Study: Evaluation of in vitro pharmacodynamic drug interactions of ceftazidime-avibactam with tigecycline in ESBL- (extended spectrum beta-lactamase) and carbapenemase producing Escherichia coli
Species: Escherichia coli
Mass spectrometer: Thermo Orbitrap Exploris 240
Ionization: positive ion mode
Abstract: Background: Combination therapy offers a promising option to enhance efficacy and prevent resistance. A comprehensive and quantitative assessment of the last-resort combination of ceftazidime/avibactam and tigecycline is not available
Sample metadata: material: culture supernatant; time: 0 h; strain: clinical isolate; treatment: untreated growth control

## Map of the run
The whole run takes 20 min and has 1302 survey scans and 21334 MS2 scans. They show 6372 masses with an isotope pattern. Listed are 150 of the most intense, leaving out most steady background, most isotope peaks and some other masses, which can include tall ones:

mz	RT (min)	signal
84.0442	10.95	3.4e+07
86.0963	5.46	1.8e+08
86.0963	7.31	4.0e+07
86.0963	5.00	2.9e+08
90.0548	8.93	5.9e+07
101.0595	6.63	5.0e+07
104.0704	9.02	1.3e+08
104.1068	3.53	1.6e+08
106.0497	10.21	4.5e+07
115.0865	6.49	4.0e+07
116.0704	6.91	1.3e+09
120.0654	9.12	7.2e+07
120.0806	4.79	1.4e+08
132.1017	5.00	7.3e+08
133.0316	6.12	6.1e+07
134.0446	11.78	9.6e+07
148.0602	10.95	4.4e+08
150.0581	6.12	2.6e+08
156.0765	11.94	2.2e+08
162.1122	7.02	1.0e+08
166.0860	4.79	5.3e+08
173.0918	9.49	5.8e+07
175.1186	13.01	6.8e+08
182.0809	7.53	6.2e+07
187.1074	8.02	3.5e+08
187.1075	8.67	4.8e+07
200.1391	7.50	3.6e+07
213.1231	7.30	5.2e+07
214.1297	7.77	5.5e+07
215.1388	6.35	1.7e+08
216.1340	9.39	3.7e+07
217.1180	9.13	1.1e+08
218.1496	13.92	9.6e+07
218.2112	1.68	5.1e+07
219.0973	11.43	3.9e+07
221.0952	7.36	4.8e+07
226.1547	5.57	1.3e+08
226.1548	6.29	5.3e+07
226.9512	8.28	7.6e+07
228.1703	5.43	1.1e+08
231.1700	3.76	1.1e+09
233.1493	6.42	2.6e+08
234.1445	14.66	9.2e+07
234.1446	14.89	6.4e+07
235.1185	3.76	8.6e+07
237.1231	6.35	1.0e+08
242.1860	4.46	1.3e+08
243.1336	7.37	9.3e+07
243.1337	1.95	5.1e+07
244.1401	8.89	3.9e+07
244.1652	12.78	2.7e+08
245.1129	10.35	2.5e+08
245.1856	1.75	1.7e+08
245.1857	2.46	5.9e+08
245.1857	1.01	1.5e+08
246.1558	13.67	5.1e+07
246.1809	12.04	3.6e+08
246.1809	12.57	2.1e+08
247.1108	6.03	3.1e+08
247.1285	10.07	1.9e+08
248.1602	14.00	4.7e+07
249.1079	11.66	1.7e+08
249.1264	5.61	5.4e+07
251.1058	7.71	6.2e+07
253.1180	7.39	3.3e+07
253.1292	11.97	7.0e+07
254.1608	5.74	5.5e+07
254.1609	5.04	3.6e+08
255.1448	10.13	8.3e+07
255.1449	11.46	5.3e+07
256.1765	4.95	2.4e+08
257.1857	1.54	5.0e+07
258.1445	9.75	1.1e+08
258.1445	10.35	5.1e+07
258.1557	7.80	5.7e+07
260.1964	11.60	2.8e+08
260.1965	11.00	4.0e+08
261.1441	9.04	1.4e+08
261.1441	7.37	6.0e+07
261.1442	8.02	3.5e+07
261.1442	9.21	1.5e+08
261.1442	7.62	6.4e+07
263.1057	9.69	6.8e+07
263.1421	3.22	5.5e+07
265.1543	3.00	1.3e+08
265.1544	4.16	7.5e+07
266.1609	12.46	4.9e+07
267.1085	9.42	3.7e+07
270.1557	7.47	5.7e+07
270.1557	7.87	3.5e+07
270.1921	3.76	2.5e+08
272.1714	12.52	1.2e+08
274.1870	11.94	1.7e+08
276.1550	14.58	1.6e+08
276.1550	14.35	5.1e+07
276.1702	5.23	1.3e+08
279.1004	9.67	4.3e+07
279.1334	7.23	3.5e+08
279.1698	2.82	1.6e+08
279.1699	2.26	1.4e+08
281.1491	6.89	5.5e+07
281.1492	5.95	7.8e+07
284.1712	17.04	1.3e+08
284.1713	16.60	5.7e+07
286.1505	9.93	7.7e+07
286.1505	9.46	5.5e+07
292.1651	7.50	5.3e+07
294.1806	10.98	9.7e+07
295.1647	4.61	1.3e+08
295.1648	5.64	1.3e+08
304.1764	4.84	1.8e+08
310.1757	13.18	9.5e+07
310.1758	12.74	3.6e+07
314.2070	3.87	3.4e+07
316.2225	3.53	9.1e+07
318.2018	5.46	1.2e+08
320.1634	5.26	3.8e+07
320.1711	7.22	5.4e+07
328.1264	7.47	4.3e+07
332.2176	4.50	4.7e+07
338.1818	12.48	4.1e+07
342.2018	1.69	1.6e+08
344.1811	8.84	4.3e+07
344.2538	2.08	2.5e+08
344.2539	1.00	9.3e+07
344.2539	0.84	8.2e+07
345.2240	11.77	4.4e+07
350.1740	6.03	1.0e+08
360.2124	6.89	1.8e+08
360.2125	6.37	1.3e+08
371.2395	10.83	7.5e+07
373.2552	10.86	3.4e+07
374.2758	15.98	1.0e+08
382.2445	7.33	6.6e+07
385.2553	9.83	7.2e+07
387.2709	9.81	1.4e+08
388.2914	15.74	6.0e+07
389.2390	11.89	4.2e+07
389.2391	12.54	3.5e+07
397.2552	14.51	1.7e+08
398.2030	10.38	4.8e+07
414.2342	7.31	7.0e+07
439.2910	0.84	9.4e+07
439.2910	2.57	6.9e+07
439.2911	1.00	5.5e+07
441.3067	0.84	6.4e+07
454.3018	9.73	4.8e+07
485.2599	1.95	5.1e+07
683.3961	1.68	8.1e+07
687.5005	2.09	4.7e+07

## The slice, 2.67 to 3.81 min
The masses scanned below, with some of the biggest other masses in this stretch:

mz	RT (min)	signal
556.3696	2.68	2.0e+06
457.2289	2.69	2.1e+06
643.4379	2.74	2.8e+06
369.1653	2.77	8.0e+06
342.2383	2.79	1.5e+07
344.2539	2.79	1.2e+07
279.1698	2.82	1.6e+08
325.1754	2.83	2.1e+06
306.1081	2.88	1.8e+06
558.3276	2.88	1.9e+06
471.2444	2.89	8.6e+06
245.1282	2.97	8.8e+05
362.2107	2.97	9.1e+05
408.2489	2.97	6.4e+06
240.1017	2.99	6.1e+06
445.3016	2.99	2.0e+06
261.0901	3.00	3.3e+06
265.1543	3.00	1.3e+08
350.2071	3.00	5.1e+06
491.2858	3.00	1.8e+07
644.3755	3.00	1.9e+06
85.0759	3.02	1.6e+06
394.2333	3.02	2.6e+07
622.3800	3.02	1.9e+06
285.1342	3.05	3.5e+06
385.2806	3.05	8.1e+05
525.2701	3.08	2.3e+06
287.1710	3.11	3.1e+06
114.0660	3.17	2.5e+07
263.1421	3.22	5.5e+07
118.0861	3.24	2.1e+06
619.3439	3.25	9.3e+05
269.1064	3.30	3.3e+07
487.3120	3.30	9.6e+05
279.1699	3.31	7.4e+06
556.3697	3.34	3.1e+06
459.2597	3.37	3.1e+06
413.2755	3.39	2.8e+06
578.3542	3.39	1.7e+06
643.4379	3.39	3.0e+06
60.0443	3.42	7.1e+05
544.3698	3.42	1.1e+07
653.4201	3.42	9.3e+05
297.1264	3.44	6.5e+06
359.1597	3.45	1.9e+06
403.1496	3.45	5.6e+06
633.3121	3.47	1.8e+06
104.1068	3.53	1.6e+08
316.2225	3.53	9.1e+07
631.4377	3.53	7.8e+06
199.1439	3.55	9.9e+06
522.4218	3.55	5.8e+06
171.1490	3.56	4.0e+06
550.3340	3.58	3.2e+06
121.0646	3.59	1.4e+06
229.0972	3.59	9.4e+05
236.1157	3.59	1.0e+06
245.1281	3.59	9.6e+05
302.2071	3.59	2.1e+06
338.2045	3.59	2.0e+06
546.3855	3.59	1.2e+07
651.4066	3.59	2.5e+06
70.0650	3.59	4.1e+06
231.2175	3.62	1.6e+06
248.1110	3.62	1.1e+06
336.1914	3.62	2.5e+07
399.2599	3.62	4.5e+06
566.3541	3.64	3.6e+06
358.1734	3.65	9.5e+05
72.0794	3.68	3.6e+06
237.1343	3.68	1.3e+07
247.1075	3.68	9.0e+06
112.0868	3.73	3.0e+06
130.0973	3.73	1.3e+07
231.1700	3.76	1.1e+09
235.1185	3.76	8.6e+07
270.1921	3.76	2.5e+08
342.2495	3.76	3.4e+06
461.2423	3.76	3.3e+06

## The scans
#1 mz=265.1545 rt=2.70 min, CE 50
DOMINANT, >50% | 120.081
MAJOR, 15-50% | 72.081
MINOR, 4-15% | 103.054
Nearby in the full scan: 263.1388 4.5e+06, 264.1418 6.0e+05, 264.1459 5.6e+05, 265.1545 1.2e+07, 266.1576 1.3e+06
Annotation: [M+H]+ of C14H20N2O3; probably Phenylalanylvaline, CC(C)C(NC(=O)C(N)Cc1ccccc1)C(=O)O or a near isomer. Class: Carboxylic acids and derivatives.
Fragment ions: 120.081 C8H10N+ (loss of C6H11NO3) | 103.054 C8H7+ (loss of C6H14N2O3) | 72.081 C4H10N+ (loss of C10H11NO3)

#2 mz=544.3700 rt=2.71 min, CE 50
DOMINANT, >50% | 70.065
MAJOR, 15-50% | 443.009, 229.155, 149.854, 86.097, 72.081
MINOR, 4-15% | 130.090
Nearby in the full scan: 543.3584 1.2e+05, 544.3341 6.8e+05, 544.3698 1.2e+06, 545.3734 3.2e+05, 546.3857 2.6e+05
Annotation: Low-mass fragments fit 86.097 C5H12N+, 72.081 C4H10N+, 70.065 C4H8N+. Possible markers: 86.097 (leucine or isoleucine immonium), 70.065 (proline immonium).

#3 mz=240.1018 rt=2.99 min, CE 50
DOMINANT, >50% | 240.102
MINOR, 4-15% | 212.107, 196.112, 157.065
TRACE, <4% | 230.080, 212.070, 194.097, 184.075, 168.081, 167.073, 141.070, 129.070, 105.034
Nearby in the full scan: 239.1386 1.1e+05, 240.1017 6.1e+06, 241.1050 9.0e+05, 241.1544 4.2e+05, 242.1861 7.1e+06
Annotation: Composition C15H14NO2+; not identified further.
Fragment ions: 240.102 C15H14NO2+ (precursor) | 212.107 C14H14NO+ (loss of CO) | 212.070 C13H10NO2+ (loss of C2H4) | 196.112 C14H14N+ (loss of CO2) | 194.097 C14H12N+ (loss of CH2O2) | 184.075 C12H10NO+ (loss of C3H4O) | 168.081 C12H10N+ (loss of C3H4O2) | 167.073 C12H9N+• | 157.065 C11H9O+ (loss of C4H5NO) | 141.070 C11H9+ (loss of C4H5NO2) | 129.070 C10H9+ (loss of C5H5NO2) | 105.034 C7H5O+ (loss of C8H9NO)

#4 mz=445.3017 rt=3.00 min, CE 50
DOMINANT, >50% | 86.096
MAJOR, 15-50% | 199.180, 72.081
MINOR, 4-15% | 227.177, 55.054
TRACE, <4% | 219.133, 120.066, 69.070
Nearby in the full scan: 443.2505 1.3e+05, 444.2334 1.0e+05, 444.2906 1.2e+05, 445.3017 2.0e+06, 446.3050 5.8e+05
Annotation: C21H41N4O6+; most likely C21H40N4O6 as [M+H]+. No structure assigned.
Fragment ions: 199.180 C11H23N2O+ | 86.096 C5H12N+ | 72.081 C4H10N+ | 55.054 C4H7+

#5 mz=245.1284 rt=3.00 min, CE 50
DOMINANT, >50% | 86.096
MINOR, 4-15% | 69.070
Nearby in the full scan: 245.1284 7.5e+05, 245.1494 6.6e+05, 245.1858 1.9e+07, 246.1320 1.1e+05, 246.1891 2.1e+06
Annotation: [M+H]+ of C14H16N2O2; a weak lead is cyclo(L-Phe-D-Pro), O=C1NC(Cc2ccccc2)C(=O)N2CCCC12 or something close to it. The spectrum may be mixed.
Candidates for C14H16N2O2 [M+H]+, with the chance of each: cyclo(L-Phe-D-Pro), O=C1NC(Cc2ccccc2)C(=O)N2CCCC12: 0.33 | not listed: 0.67
Fragment ions: 86.096 C5H12N+ (loss of C9H5NO2) | 69.070 C5H9+ (loss of C9H8N2O2)

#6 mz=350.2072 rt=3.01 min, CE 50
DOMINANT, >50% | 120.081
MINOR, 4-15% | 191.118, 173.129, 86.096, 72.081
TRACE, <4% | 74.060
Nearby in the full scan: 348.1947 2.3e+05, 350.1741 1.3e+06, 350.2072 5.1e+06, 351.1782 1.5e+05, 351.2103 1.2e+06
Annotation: C18H28N3O4+; most likely C18H27N3O4 as [M+H]+. No structure assigned.
Candidates for C18H27N3O4 [M+H]+, with the chance of each: Ala-Phe-Leu, CC(C)CC(NC(=O)C(Cc1ccccc1)NC(=O)C(C)N)C(=O)O: 0.11 | Ala-Phe-Ile, CCC(C)C(NC(=O)C(Cc1ccccc1)NC(=O)C(C)N)C(=O)O: 0.06 | not listed: 0.83
Fragment ions: 191.118 C11H15N2O+ (loss of C7H13NO3) | 173.129 C8H17N2O2+ (loss of C10H11NO2) | 120.081 C8H10N+ | 86.096 C5H12N+ | 72.081 C4H10N+

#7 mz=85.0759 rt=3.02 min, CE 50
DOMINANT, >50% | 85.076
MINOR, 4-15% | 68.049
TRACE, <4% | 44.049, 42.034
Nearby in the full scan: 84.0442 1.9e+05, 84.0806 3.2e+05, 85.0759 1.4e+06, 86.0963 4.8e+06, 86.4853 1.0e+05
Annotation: Composition C4H9N2+; not identified further.
Fragment ions: 85.076 C4H9N2+ (precursor) | 68.049 C4H6N+ (loss of NH3) | 44.049 C2H6N+ (loss of C2H3N) | 42.034 C2H4N+ (loss of C2H5N)

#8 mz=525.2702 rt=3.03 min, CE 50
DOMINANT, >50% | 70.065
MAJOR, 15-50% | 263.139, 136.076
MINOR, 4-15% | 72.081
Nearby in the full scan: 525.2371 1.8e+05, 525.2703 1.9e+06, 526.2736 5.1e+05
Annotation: Composition C28H37N4O6+; not identified further. Class: Carboxylic acids and derivatives.
Candidates, with the chance of each: CC(C)C(NC(=O)C(N)Cc1ccc(O)cc1)C(=O)N1CCCC1C(=O)NC(Cc1ccccc1)C(=O)O as [M+H]+ (in silico): 0.08 | Prolylyphenylalanine, O=C(O)C(Cc1ccccc1)NC(=O)C1CCCN1 as [2M+H]+: 0.04 | not listed: 0.88
Fragment ions: 263.139 C14H19N2O3+ | 136.076 C8H10NO+ | 72.081 C4H10N+ | 70.065 C4H8N+

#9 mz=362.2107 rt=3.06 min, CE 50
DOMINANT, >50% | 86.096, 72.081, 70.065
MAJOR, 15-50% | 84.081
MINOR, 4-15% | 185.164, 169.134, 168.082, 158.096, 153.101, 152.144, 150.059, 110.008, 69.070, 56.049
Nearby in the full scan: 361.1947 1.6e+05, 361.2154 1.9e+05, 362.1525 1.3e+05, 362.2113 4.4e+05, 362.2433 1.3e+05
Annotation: C16H32N3O4S+; most likely C16H31N3O4S as [M+H]+. No structure assigned.
Fragment ions: 185.164 C10H21N2O+ (loss of C6H11NO3S) | 169.134 C9H17N2O+ (loss of C7H15NO3S) | 168.082 C12H10N+ | 158.096 C11H12N+ | 152.144 C10H18N+ | 150.059 C5H12NO2S+ | 86.096 C5H12N+ | 84.081 C5H10N+ | 72.081 C4H10N+ | 70.065 C4H8N+ | 69.070 C5H9+ | 56.049 C3H6N+

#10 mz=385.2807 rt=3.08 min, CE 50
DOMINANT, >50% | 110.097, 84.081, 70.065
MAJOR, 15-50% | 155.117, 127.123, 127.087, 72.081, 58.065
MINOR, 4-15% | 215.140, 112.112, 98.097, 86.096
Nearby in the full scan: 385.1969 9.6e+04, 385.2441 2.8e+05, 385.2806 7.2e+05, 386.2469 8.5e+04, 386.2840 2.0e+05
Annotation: Tentative composition C19H37N4O4+.
Fragment ions: 155.117 C8H15N2O+ | 127.123 C7H15N2+ | 127.087 C6H11N2O+ | 112.112 C7H14N+ | 110.097 C7H12N+ | 98.097 C6H12N+ | 86.096 C5H12N+ | 84.081 C5H10N+ | 72.081 C4H10N+ | 70.065 C4H8N+ | 58.065 C3H8N+

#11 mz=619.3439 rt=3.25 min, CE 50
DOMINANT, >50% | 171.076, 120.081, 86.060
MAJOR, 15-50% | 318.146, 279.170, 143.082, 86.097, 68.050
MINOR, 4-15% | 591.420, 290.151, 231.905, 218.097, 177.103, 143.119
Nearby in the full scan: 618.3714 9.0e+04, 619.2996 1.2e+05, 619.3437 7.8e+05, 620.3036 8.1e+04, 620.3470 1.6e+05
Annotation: C30H47N6O8+; most likely C30H46N6O8 as [M+H]+. No structure assigned. Class: Carboxylic acids and derivatives.
Candidates for C30H46N6O8 [M+H]+, with the chance of each: CC(C)CC(NC(=O)C(Cc1ccccc1)NC(=O)CNC(=O)C1CC(O)CN1C(=O)C(CC(C)C)NC(=O)CN)C(=O)O (in silico): 0.10 | not listed: 0.90
Fragment ions: 318.146 C18H22O5+• | 279.170 C15H23N2O3+ | 218.097 C16H12N+ | 177.103 C10H13N2O+ | 171.076 C7H11N2O3+ | 143.119 C7H15N2O+ | 143.082 C6H11N2O2+ | 120.081 C8H10N+ | 86.097 C5H12N+ | 86.060 C4H8NO+ | 68.050 C4H6N+

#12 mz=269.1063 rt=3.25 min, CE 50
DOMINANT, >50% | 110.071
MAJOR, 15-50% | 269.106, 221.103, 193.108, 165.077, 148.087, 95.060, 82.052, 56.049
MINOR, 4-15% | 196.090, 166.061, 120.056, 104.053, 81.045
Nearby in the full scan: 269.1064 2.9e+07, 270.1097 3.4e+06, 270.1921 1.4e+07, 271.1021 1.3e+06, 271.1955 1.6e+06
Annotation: C11H17N4O2S+; most likely C11H16N4O2S as [M+H]+. No structure assigned. Class: Carboxylic acids and derivatives.
Candidates for C11H16N4O2S [M+H]+, with the chance of each: CSCCC1NC(=O)C(Cc2cnc[nH]2)NC1=O (in silico): 0.17 | not listed: 0.83
Fragment ions: 269.106 C11H17N4O2S+ (precursor) | 221.103 C10H13N4O2+ (loss of CH4S) | 196.090 C9H14N3S+ (loss of C2H3NO2) | 193.108 C9H13N4O+ (loss of C2H4OS) | 166.061 C7H8N3O2+ (loss of C4H9NS) | 165.077 C7H9N4O+ (loss of C4H8OS) | 148.087 C8H10N3+ (loss of C3H7NO2S) | 120.056 C6H6N3+ (loss of C5H11NO2S) | 110.071 C5H8N3+ (loss of C6H9NO2S) | 104.053 C4H10NS+ (loss of C7H7N3O2) | 95.060 C5H7N2+ (loss of C6H10N2O2S) | 81.045 C4H5N2+ (loss of C7H12N2O2S) | 56.049 C3H6N+

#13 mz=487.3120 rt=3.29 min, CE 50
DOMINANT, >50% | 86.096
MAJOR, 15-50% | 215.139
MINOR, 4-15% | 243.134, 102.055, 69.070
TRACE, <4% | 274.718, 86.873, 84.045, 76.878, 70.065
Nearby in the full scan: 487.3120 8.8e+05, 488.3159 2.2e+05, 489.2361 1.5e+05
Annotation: C23H43N4O7+; most likely C23H42N4O7 as [M+H]+. No structure assigned.
Candidates for C23H42N4O7 [M+H]+, with the chance of each: CCC(C)C(N)C(=O)NC(CCC(=O)O)C(=O)NC(C(=O)NC(CC(C)C)C(=O)O)C(C)CC (in silico): 0.06 | CCC(C)C(N)C(=O)NC(CCC(=O)O)C(=O)NC(C(=O)NC(C(=O)O)C(C)CC)C(C)CC (in silico): 0.05 | not listed: 0.89
Fragment ions: 243.134 C11H19N2O4+ | 215.139 C10H19N2O3+ | 102.055 C4H8NO2+ | 86.096 C5H12N+ | 69.070 C5H9+

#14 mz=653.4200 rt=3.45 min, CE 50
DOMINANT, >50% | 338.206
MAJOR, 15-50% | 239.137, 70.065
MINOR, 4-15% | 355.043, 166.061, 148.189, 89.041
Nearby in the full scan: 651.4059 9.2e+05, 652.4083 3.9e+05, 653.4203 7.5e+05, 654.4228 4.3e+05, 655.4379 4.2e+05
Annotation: Composition C30H58N6NaO8+; not identified further.
Fragment ions: 239.137 C10H20N2NaO3+ | 166.061 C7H8N3O2+ | 70.065 C4H8N+

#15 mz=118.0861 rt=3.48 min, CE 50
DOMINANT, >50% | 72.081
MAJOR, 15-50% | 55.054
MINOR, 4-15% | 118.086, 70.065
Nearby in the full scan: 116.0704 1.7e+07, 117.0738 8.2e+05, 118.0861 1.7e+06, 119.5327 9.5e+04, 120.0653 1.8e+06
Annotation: Composition C5H12NO2+; not identified further. Class: Carboxylic acids and derivatives. Possibly formed in the source.
Fragment ions: 118.086 C5H12NO2+ (precursor) | 72.081 C4H10N+ (loss of CH2O2) | 70.065 C4H8N+ (loss of CH4O2) | 55.054 C4H7+ (loss of CH5NO2)

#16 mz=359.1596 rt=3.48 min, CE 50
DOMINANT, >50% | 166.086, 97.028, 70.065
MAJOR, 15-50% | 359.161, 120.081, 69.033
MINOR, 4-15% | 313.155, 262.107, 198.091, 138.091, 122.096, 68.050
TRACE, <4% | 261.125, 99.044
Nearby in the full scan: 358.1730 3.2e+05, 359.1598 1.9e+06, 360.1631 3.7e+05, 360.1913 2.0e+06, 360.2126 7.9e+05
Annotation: C19H23N2O5+; most likely C19H22N2O5 as [M+H]+. No structure assigned. Class: Carboxylic acids and derivatives.
Fragment ions: 359.161 C19H23N2O5+ (precursor) | 313.155 C18H21N2O3+ (loss of CH2O2) | 262.107 C14H16NO4+ (loss of C5H7NO) | 198.091 C13H12NO+ (loss of C6H11NO4) | 166.086 C9H12NO2+ (loss of C10H11NO3) | 138.091 C8H12NO+ | 122.096 C8H12N+ | 120.081 C8H10N+ | 97.028 C5H5O2+ | 70.065 C4H8N+ | 69.033 C4H5O+ | 68.050 C4H6N+

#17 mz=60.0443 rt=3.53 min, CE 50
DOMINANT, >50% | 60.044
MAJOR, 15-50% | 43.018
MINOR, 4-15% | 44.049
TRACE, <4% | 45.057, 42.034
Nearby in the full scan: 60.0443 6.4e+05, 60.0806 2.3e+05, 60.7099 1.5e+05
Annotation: Composition C2H6NO+; not identified further. Class: Carboximidic acids and derivatives.
Fragment ions: 60.044 C2H6NO+ (precursor) | 43.018 C2H3O+ (loss of NH3) | 42.034 C2H4N+ (loss of H2O)

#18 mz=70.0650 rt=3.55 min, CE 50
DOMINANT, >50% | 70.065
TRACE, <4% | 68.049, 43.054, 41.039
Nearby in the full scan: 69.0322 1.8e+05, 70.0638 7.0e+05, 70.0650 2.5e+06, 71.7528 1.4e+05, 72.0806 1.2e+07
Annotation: Composition C4H8N+; not identified further.
Fragment ions: 70.065 C4H8N+ (precursor) | 43.054 C3H7+ (loss of HCN) | 41.039 C3H5+ (loss of CH3N)

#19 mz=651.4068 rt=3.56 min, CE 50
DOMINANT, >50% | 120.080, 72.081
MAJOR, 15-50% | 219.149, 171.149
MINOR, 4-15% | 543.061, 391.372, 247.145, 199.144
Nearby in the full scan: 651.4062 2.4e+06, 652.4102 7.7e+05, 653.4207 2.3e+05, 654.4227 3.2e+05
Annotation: C32H55N6O8+; most likely C16H27N3O4 as [2M+H]+. No structure assigned. This ion alone may not settle the call.
Fragment ions: 247.145 C14H19N2O2+ | 219.149 C13H19N2O+ | 199.144 C10H19N2O2+ | 171.149 C9H19N2O+ | 120.080 C8H10N+ | 72.081 C4H10N+

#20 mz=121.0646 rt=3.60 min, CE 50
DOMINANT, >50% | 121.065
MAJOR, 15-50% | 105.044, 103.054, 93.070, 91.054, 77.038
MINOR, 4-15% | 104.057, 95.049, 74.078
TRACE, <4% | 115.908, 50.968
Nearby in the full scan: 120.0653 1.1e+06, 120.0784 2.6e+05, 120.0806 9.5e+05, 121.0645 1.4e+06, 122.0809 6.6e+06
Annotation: Composition C8H9O+; not identified further. Possibly formed in the source.
Fragment ions: 121.065 C8H9O+ (precursor) | 103.054 C8H7+ (loss of H2O) | 95.049 C6H7O+ (loss of C2H2) | 93.070 C7H9+ (loss of CO) | 91.054 C7H7+ (loss of CH2O) | 77.038 C6H5+ (loss of C2H4O)

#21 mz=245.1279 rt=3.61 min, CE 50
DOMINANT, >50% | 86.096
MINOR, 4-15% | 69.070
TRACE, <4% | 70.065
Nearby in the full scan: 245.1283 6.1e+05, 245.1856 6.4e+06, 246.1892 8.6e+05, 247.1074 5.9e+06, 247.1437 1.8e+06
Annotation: [M+H]+ of C14H16N2O2; a weak lead is cyclo(L-Phe-D-Pro), O=C1NC(Cc2ccccc2)C(=O)N2CCCC12 or something close to it. The spectrum may be mixed.
Candidates for C14H16N2O2 [M+H]+, with the chance of each: cyclo(L-Phe-D-Pro), O=C1NC(Cc2ccccc2)C(=O)N2CCCC12: 0.33 | not listed: 0.67
Fragment ions: 86.096 C5H12N+ (loss of C9H5NO2) | 69.070 C5H9+ (loss of C9H8N2O2)

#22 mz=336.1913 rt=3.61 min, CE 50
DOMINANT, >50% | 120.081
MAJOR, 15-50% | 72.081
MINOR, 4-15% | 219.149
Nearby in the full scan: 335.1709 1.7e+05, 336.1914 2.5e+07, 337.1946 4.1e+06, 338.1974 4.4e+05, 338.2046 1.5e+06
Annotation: C17H26N3O4+; most likely C17H25N3O4 as [M+H]+. No structure assigned.
Fragment ions: 219.149 C13H19N2O+ (loss of C4H7NO3) | 120.081 C8H10N+ | 72.081 C4H10N+

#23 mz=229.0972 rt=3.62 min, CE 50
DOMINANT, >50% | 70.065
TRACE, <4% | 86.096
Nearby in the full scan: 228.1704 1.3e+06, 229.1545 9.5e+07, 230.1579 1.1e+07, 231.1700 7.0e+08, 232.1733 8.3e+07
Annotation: Tentative composition C13H13N2O2+. This ion alone may not settle the call. The spectrum may be mixed.
Fragment ions: 70.065 C4H8N+ (loss of C9H5NO2)

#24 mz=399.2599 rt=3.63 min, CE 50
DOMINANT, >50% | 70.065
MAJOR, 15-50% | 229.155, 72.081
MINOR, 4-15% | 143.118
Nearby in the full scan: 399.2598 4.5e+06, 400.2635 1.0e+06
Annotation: [M+H]+ of C19H34N4O5; a weak lead is CCC(C)C(NC(=O)C1CCCN1C(=O)C(NC(=O)C(C)N)C(C)C)C(=O)O or something close to it.
Candidates for C19H34N4O5 [M+H]+, with the chance of each: CCC(C)C(NC(=O)C1CCCN1C(=O)C(NC(=O)C(C)N)C(C)C)C(=O)O: 0.30 | CC(C)CC(NC(=O)C1CCCN1C(=O)C(NC(=O)C(C)N)C(C)C)C(=O)O (in silico): 0.03 | not listed: 0.67
Fragment ions: 229.155 C11H21N2O3+ (loss of C8H14N2O2) | 143.118 C7H15N2O+ | 72.081 C4H10N+ | 70.065 C4H8N+

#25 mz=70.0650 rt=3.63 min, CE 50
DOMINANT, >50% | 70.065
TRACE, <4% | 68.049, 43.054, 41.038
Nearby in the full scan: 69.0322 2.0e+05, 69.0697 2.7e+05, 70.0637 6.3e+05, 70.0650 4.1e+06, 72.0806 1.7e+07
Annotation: Composition C4H8N+; not identified further.
Fragment ions: 70.065 C4H8N+ (precursor) | 43.054 C3H7+ (loss of HCN) | 41.038 C3H5+ (loss of CH3N)

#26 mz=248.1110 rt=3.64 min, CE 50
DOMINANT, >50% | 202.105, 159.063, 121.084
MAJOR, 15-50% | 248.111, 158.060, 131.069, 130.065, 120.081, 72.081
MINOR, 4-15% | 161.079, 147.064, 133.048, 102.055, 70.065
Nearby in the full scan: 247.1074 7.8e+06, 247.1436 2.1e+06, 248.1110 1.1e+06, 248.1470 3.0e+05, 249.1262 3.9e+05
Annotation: Composition C13H15N2O3+; not identified further. What was isolated is the M+1 isotope of that ion.

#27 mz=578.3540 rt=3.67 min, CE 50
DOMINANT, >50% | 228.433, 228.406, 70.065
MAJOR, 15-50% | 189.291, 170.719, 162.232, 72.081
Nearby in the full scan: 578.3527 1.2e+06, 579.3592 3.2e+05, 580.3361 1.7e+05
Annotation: Tentative composition C27H49N5NaO7+. This ion alone may not settle the call. Some main peaks are unassigned, so the spectrum may be mixed.

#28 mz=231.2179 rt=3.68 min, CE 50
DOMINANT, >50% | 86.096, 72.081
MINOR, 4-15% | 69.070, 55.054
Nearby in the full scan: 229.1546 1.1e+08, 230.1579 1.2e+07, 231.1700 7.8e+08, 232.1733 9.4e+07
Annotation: Low-mass fragments fit 86.096 C5H12N+, 72.081 C4H10N+. Possible markers: 86.096 (leucine or isoleucine immonium). Candidate ion formulas, none certain: C11H27N4O+, score 0.39. The spectrum may be mixed.

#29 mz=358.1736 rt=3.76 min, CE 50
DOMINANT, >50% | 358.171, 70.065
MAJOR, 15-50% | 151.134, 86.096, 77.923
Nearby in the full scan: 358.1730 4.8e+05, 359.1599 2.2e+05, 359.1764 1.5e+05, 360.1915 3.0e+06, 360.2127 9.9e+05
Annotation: Elutes with scan 22, and together they fit one molecule, C17H25N3O4, as [M+H]+ there and [M+Na]+ here. [M+Na]+ of C17H25N3O4; a weak lead is Ala-Val-Phe, CC(N)C(=O)NC(C(=O)NC(Cc1ccccc1)C(=O)O)C(C)C or something close to it. This ion alone may not settle the call.
Fragment ions: 358.171 C17H25N3NaO4+ (precursor) | 86.096 C5H12N+ | 70.065 C4H8N+

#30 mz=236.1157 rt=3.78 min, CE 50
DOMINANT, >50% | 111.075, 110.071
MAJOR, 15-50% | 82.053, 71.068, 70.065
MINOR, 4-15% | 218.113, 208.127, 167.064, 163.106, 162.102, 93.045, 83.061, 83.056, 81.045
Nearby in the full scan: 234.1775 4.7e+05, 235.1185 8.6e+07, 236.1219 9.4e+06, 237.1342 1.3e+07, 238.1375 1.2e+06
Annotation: Low-mass fragments fit 110.071 C5H8N3+, 70.065 C4H8N+. Possible markers: 110.071 (histidine immonium), 70.065 (proline immonium). The spectrum may be mixed.

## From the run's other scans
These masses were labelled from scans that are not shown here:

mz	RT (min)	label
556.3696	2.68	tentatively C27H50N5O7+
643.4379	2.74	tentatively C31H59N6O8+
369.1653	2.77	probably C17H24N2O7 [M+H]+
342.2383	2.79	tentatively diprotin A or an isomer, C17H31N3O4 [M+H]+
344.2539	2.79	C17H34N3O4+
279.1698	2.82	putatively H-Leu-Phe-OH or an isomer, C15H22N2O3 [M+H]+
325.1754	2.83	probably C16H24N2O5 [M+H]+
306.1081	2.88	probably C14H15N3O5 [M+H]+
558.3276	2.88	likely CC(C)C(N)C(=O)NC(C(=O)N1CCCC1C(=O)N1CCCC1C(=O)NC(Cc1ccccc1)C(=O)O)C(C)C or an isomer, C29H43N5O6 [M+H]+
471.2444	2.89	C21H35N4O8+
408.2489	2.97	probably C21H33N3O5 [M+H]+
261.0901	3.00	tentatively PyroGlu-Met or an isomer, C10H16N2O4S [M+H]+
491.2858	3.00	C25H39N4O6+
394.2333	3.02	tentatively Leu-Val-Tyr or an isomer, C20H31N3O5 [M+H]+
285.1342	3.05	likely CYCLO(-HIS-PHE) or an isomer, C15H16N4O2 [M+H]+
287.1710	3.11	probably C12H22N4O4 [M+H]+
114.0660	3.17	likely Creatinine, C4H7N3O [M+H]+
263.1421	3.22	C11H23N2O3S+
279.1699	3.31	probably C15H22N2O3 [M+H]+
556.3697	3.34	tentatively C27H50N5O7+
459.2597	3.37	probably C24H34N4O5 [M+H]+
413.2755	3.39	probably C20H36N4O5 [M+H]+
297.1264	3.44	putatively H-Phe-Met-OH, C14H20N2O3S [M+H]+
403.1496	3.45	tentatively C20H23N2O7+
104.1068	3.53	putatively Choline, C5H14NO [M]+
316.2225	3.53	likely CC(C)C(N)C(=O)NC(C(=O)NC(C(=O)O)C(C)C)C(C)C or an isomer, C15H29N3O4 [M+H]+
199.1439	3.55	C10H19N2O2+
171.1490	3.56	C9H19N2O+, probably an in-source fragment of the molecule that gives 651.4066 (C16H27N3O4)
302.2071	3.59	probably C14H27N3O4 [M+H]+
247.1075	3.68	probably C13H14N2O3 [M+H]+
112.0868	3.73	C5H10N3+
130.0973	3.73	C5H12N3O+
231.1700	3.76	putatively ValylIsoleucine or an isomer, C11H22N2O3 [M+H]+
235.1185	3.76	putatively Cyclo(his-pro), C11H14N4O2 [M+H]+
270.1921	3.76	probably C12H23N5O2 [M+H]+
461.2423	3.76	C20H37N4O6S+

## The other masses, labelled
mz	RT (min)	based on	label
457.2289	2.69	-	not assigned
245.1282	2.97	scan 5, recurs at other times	tentatively cyclo(L-Phe-D-Pro) or an isomer, C14H16N2O2 [M+H]+ (the spectrum may be mixed) (perhaps background, or a peak's tail)
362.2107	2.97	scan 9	probably C16H31N3O4S [M+H]+
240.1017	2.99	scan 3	C15H14NO2+
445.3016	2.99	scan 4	probably C21H40N4O6 [M+H]+
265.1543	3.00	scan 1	likely Phenylalanylvaline or an isomer, C14H20N2O3 [M+H]+
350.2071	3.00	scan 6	probably C18H27N3O4 [M+H]+
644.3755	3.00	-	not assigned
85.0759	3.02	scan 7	C4H9N2+
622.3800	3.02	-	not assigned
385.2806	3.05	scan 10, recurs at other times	tentatively C19H37N4O4+ (perhaps background, or a peak's tail)
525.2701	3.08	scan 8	C28H37N4O6+
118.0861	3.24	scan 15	C5H12NO2+
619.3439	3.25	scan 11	probably C30H46N6O8 [M+H]+
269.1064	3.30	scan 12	probably C11H16N4O2S [M+H]+
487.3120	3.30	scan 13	probably C23H42N4O7 [M+H]+
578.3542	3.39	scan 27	tentatively C27H49N5NaO7+ (the spectrum may be mixed)
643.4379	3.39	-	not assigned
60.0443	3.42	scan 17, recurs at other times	C2H6NO+ (perhaps background, or a peak's tail)
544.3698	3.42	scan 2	not assigned
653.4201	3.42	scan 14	C30H58N6NaO8+
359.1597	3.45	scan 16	probably C19H22N2O5 [M+H]+
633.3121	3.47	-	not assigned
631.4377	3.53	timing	probably [2M+H]+ of the molecule that gives 316.2225 (likely CC(C)C(N)C(=O)NC(C(=O)NC(C(=O)O)C(C)C)C(C)C or an isomer)
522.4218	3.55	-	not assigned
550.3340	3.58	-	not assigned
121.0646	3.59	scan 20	C8H9O+
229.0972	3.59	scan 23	tentatively C13H13N2O2+ (the spectrum may be mixed)
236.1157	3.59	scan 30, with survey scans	probably an isotope peak of 235.1185
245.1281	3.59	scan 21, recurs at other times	tentatively cyclo(L-Phe-D-Pro) or an isomer, C14H16N2O2 [M+H]+ (the spectrum may be mixed) (perhaps background, or a peak's tail)
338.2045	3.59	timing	probably [M+Na]+ of the molecule that gives 316.2225 (likely CC(C)C(N)C(=O)NC(C(=O)NC(C(=O)O)C(C)C)C(C)C or an isomer)
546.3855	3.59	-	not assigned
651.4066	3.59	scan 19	probably C16H27N3O4 [2M+H]+
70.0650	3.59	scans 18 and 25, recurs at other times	C4H8N+ (perhaps background, or a peak's tail)
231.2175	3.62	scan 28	not assigned
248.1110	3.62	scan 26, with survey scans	probably an isotope peak of 247.1075
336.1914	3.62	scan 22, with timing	probably [M+H]+ of the molecule that gives 358.1734 (tentatively Ala-Val-Phe or an isomer)
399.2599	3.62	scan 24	tentatively CCC(C)C(NC(=O)C1CCCN1C(=O)C(NC(=O)C(C)N)C(C)C)C(=O)O or an isomer, C19H34N4O5 [M+H]+
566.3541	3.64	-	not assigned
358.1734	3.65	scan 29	tentatively Ala-Val-Phe or an isomer, C17H25N3O4 [M+Na]+
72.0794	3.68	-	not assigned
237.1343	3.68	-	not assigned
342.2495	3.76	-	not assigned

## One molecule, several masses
- At 3.53 min, 3 masses probably come from one molecule, likely CC(C)C(N)C(=O)NC(C(=O)NC(C(=O)O)C(C)C)C(C)C or an isomer (C15H29N3O4): 316.2225 [M+H]+, 338.2045 [M+Na]+ and 631.4377 [2M+H]+.
- At 3.59 min, 2 masses probably come from one molecule, C16H27N3O4: 651.4066 [2M+H]+ and 171.1490 fragment.
- At 3.65 min, 2 masses probably come from one molecule, tentatively Ala-Val-Phe or an isomer (C17H25N3O4): 358.1734 [M+Na]+ and 336.1914 [M+H]+.